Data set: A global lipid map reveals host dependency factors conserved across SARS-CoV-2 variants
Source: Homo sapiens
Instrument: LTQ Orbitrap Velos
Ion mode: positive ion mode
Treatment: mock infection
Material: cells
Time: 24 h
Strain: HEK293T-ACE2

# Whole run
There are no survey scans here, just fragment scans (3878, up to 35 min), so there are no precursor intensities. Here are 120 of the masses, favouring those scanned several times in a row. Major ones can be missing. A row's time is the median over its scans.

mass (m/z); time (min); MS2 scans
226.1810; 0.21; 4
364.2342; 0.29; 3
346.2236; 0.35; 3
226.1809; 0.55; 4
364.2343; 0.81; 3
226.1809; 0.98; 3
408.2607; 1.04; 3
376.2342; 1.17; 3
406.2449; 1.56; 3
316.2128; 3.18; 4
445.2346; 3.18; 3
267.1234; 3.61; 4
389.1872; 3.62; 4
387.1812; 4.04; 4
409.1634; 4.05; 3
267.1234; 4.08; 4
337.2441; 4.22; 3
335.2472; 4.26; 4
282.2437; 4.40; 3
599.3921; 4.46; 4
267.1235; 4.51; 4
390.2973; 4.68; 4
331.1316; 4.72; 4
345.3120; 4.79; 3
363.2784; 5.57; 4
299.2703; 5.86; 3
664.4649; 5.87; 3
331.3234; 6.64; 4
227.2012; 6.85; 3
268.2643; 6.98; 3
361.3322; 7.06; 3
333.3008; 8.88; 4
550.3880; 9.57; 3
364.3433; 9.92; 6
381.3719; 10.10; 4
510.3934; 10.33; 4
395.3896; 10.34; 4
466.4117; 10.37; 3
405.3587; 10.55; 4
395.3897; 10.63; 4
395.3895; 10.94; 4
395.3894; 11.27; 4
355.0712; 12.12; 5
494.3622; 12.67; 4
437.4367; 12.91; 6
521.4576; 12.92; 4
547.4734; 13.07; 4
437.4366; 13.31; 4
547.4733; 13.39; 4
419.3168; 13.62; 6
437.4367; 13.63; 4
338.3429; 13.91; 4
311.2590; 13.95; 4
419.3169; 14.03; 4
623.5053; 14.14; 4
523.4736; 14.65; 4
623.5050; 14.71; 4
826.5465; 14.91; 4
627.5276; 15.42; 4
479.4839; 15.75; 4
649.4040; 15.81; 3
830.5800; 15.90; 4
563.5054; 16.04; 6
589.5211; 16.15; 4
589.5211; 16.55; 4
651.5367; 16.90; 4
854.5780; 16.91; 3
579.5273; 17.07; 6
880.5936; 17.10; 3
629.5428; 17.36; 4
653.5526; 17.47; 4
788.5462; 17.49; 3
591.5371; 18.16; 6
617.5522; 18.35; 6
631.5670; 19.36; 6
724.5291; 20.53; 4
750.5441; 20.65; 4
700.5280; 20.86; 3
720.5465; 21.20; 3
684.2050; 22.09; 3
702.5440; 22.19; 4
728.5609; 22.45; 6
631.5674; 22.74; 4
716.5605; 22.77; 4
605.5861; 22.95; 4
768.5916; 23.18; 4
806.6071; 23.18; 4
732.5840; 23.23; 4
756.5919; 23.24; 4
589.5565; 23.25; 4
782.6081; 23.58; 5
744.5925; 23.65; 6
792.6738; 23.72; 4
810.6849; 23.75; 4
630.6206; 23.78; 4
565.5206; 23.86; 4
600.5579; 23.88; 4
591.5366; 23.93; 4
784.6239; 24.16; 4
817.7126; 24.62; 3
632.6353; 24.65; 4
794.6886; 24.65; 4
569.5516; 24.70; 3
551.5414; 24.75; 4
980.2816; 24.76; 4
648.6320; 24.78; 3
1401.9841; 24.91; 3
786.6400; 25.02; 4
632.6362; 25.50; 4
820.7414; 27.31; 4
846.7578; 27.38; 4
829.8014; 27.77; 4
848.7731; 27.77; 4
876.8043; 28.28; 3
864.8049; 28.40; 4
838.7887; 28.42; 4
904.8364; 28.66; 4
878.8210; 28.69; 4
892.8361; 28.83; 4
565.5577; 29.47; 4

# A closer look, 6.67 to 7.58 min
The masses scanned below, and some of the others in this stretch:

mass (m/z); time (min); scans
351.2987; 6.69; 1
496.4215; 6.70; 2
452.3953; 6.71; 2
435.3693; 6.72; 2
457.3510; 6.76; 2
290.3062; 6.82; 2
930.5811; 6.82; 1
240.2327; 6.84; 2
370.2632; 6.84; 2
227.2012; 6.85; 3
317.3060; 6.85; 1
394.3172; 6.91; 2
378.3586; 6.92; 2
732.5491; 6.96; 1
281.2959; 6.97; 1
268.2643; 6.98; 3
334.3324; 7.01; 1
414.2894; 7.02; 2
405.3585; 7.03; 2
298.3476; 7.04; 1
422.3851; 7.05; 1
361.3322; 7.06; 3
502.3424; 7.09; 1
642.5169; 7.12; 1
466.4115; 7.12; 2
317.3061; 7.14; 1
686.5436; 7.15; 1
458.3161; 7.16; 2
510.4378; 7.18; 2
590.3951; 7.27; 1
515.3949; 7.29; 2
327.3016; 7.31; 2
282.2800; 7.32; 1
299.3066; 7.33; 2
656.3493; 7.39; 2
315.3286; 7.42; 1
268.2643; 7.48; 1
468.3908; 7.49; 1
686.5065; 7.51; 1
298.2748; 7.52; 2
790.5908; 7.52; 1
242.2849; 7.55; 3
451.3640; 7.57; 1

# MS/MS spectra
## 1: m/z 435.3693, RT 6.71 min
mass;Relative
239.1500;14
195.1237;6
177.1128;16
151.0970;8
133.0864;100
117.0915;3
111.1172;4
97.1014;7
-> [M+H]+ of C24H50O6; a weak lead is CCCCCCCCCCCCCCOCCOCCOCCOCCOCCO or something close to it. (p = 0.54). Class: Organooxygen compounds.
Peaks: 239.1500 C10H23O6+; 195.1237 C8H19O5+; 151.0970 C6H15O4+; 97.1014 C7H13+

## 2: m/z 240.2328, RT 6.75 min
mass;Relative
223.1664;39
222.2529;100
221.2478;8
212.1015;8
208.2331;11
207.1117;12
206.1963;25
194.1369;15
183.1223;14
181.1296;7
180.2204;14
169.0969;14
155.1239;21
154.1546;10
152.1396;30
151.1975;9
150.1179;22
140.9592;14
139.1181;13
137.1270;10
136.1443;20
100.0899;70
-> Best ion formula, uncertain: C15H30NO+. This scan alone may not settle the call. Some main peaks are unassigned, so the spectrum may be mixed.

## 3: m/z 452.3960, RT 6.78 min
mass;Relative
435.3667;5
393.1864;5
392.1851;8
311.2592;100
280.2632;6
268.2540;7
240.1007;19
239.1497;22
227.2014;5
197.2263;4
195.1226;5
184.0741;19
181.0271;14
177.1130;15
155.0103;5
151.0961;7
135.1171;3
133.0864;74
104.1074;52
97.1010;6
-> Elutes with scan 1, and the two masses fit one molecule, C24H50O6, as [M+H]+ there and [M+NH4]+ here. The ion is then C24H54NO6+.
Peaks: 239.1497 C10H23O6+; 227.2014 C14H27O2+; 195.1226 C8H19O5+; 97.1010 C7H13+

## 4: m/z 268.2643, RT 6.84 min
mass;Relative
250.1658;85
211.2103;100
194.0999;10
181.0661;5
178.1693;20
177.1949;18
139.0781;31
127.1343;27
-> Best ion formula, uncertain: C17H34NO+. This scan alone may not settle the call. Some main peaks are unassigned, so the spectrum may be mixed.

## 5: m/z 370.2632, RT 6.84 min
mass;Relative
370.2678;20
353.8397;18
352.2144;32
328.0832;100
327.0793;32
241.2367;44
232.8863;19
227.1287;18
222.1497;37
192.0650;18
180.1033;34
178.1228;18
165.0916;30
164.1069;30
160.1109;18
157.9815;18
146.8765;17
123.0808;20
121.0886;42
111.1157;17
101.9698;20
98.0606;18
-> Low-mass fragments fit 123.0808 C8H11O+, 98.0606 C5H8NO+. No formula scored well. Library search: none.

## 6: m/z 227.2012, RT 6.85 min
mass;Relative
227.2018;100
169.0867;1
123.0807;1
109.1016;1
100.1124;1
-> Ion C14H27O2+, likely [M+H]+ of C14H26O2; structure open.

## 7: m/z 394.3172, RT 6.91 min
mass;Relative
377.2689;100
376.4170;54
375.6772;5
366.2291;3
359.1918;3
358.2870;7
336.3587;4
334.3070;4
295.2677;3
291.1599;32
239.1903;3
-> Composition C20H44NO6+; not identified further. This scan alone may not settle the call. Some main peaks are unassigned, so the spectrum may be mixed.

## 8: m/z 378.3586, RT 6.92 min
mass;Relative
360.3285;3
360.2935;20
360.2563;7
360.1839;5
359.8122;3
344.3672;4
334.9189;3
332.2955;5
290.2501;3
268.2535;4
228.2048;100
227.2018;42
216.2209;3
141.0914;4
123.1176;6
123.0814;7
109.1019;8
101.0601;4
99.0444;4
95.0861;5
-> Low-mass fragments fit 123.1176 C9H15+, 123.0814 C8H11O+, 109.1019 C8H13+, 95.0861 C7H11+. No formula scored well. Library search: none.

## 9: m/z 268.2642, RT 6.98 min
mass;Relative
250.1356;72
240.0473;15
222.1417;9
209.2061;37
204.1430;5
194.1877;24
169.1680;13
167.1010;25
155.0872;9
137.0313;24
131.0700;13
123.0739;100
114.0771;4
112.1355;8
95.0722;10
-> Best ion formula, uncertain: C17H34NO+. This scan alone may not settle the call. Some main peaks are unassigned, so the spectrum may be mixed.

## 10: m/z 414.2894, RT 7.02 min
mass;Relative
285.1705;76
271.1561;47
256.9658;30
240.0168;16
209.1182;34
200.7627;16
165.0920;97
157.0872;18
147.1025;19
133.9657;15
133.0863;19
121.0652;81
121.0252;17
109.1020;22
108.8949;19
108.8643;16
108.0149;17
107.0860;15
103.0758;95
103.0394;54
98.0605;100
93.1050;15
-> Low-mass fragments fit 157.0872 C8H13O3+, 147.1025 C7H15O3+, 133.0863 C6H13O3+, 121.0652 C8H9O+, 109.1020 C8H13+, 107.0860 C8H11+, 103.0758 C5H11O2+, 103.0394 C4H7O3+, 98.0605 C5H8NO+. Commonly read as 133.0863 (polyethylene glycol unit), though other structures fit. No formula scored well. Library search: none.

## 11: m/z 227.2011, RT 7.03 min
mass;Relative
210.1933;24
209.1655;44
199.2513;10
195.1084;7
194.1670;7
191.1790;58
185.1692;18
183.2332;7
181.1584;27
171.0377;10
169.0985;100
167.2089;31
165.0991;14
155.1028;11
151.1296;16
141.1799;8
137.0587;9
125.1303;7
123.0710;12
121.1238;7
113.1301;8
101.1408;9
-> Composition C14H27O2+; not identified further. This scan alone may not settle the call. Some main peaks are unassigned, so the spectrum may be mixed.

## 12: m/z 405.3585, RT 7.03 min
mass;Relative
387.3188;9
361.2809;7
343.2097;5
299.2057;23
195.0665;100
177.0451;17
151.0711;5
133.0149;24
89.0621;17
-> Composition C23H49O5+; not identified further. This scan alone may not settle the call.

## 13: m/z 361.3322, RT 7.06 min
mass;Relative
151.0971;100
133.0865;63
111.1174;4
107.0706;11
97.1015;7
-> [M+H]+ of C21H44O4; a weak lead is 2-[2-(2-pentadecoxyethoxy)ethoxy]ethanol, CCCCCCCCCCCCCCCOCCOCCOCCO or something close to it. (p = 0.52).
Peaks: 151.0971 C6H15O4+; 107.0706 C4H11O3+; 97.1015 C7H13+
Chance of each structure for C21H44O4 [M+H]+: 0.40 2-[2-(2-pentadecoxyethoxy)ethoxy]ethanol, CCCCCCCCCCCCCCCOCCOCCOCCO; 0.60 something else

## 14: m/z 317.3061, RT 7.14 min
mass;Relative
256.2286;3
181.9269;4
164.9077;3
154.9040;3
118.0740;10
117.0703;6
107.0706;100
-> Composition C19H41O3+; not identified further. This scan alone may not settle the call. (p = 0.97).
Peaks: 107.0706 C4H11O3+

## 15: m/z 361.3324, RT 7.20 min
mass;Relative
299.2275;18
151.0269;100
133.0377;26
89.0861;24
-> Composition C21H45O4+; not identified further. This scan alone may not settle the call. Some main peaks are unassigned, so the spectrum may be mixed.

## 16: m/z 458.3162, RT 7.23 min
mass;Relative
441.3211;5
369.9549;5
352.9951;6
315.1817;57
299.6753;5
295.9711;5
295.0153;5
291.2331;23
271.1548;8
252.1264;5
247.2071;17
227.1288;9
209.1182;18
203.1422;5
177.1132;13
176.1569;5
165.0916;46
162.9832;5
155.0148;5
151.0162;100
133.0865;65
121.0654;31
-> Low-mass fragments fit 133.0865 C6H13O3+, 121.0654 C8H9O+. Commonly read as 133.0865 (polyethylene glycol unit), though other structures fit. No formula scored well. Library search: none.

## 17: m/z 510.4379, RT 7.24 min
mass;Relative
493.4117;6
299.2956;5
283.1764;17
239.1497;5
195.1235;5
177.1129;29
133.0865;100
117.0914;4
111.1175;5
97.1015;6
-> [M+NH4]+ of C27H56O7; a weak lead is CCCCCCCCCCCCCCCOCCOCCOCCOCCOCCOCCO or something close to it. (p = 0.53).
Peaks: 493.4117 C27H57O7+ loss of NH3; 283.1764 C12H27O7+; 239.1497 C10H23O6+; 195.1235 C8H19O5+; 117.0914 C6H13O2+; 111.1175 C8H15+; 97.1015 C7H13+
Chance of each structure for C27H56O7 [M+NH4]+: 0.27 CCCCCCCCCCCCCCCOCCOCCOCCOCCOCCOCCO; 0.73 something else

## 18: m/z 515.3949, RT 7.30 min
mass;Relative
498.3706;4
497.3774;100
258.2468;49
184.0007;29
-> Best ion formula, uncertain: C27H56NaO7+. This ion alone may not settle the call.

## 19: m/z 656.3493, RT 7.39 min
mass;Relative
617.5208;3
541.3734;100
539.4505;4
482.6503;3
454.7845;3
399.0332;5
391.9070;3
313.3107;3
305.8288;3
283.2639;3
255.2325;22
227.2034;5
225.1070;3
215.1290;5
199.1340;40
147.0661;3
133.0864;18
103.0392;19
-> Low-mass fragments fit 133.0864 C6H13O3+, 103.0392 C4H7O3+. Commonly read as 133.0864 (polyethylene glycol unit), though other structures fit. No formula scored well. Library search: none.

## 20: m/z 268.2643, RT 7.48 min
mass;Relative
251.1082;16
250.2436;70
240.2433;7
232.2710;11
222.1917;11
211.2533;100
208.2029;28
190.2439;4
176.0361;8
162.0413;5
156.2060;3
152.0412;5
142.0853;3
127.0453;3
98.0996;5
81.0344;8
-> Best ion formula, uncertain: C17H34NO+. This scan alone may not settle the call. Some main peaks are unassigned, so the spectrum may be mixed.

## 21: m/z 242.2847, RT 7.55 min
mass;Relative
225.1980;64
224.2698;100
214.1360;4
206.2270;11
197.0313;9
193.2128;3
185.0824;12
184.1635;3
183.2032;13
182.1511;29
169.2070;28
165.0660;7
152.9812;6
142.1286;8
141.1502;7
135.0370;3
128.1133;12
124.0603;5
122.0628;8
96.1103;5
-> Best ion formula, uncertain: C16H36N+. Some main peaks are unassigned, so the spectrum may be mixed.

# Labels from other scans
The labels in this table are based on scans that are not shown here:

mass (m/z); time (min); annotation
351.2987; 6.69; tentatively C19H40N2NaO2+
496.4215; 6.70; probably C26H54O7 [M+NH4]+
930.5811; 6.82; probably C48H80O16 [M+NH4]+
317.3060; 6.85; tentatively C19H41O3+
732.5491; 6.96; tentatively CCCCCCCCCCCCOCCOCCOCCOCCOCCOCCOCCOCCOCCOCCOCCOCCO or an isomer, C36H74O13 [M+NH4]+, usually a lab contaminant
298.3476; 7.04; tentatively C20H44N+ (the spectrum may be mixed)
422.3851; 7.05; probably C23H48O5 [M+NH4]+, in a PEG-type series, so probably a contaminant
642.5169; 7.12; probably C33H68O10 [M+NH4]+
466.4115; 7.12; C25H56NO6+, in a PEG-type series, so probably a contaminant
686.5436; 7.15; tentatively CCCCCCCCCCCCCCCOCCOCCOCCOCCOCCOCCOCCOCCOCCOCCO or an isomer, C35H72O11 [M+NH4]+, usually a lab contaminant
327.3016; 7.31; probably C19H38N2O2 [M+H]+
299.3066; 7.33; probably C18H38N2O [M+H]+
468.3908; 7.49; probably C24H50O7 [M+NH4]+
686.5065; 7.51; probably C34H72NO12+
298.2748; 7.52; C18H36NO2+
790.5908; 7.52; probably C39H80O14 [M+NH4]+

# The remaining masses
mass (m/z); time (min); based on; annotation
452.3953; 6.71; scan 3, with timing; probably [M+NH4]+ of the molecule that gives 435.3693 (tentatively CCCCCCCCCCCCCCOCCOCCOCCOCCOCCO or an isomer), usually a lab contaminant
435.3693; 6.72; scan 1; tentatively CCCCCCCCCCCCCCOCCOCCOCCOCCOCCO or an isomer, C24H50O6 [M+H]+, usually a lab contaminant
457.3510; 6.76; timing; probably [M+Na]+ of the molecule that gives 435.3693 (tentatively CCCCCCCCCCCCCCOCCOCCOCCOCCOCCO or an isomer), usually a lab contaminant
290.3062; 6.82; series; likely a PEG-type polymer or detergent, one of a series 44.026 Da apart in neutral mass
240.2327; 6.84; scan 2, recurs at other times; tentatively C15H30NO+ (the spectrum may be mixed) (perhaps background, or a peak's tail)
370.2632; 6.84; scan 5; unknown
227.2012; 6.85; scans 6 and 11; probably C14H26O2 [M+H]+
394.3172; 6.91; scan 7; probably C20H44NO6+ (the spectrum may be mixed)
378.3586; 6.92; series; likely a PEG-type polymer or detergent, one of a series 44.026 Da apart in neutral mass
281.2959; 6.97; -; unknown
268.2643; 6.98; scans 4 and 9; tentatively C17H34NO+ (the spectrum may be mixed)
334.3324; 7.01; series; likely a PEG-type polymer or detergent, one of a series 44.026 Da apart in neutral mass
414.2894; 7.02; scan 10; unknown
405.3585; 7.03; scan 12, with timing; probably [M+H]+ of the molecule that gives 422.3851 (C23H48O5), in a PEG-type series, so probably a contaminant
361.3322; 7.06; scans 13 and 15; tentatively 2-[2-(2-pentadecoxyethoxy)ethoxy]ethanol or an isomer, C21H44O4 [M+H]+, usually a lab contaminant
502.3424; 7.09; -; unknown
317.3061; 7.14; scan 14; probably C19H41O3+
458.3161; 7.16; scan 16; unknown
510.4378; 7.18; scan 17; tentatively CCCCCCCCCCCCCCCOCCOCCOCCOCCOCCOCCO or an isomer, C27H56O7 [M+NH4]+, usually a lab contaminant
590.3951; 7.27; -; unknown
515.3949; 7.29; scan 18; tentatively C27H56NaO7+
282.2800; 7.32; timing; probably [M+H-NH3]+ of the molecule that gives 299.3066 (C18H38N2O)
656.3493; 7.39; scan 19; unknown
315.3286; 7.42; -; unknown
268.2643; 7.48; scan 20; tentatively C17H34NO+ (the spectrum may be mixed)
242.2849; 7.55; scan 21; tentatively C16H36N+ (the spectrum may be mixed)
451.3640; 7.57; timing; probably [M+H]+ of the molecule that gives 468.3908 (C24H50O7)

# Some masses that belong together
- At 6.72 min, 3 masses probably come from one molecule, tentatively CCCCCCCCCCCCCCOCCOCCOCCOCCOCCO or an isomer (C24H50O6), usually a lab contaminant: 435.3693 [M+H]+, 457.3510 [M+Na]+ and 452.3953 [M+NH4]+.
- At 7.05 min, 2 masses probably come from one molecule, C23H48O5, in a PEG-type series, so probably a contaminant: 422.3851 [M+NH4]+ and 405.3585 [M+H]+.
- At 7.33 min, 2 masses probably come from one molecule, C18H38N2O: 299.3066 [M+H]+ and 282.2800 [M+H-NH3]+.
- At 7.49 min, 2 masses probably come from one molecule, C24H50O7: 468.3908 [M+NH4]+ and 451.3640 [M+H]+.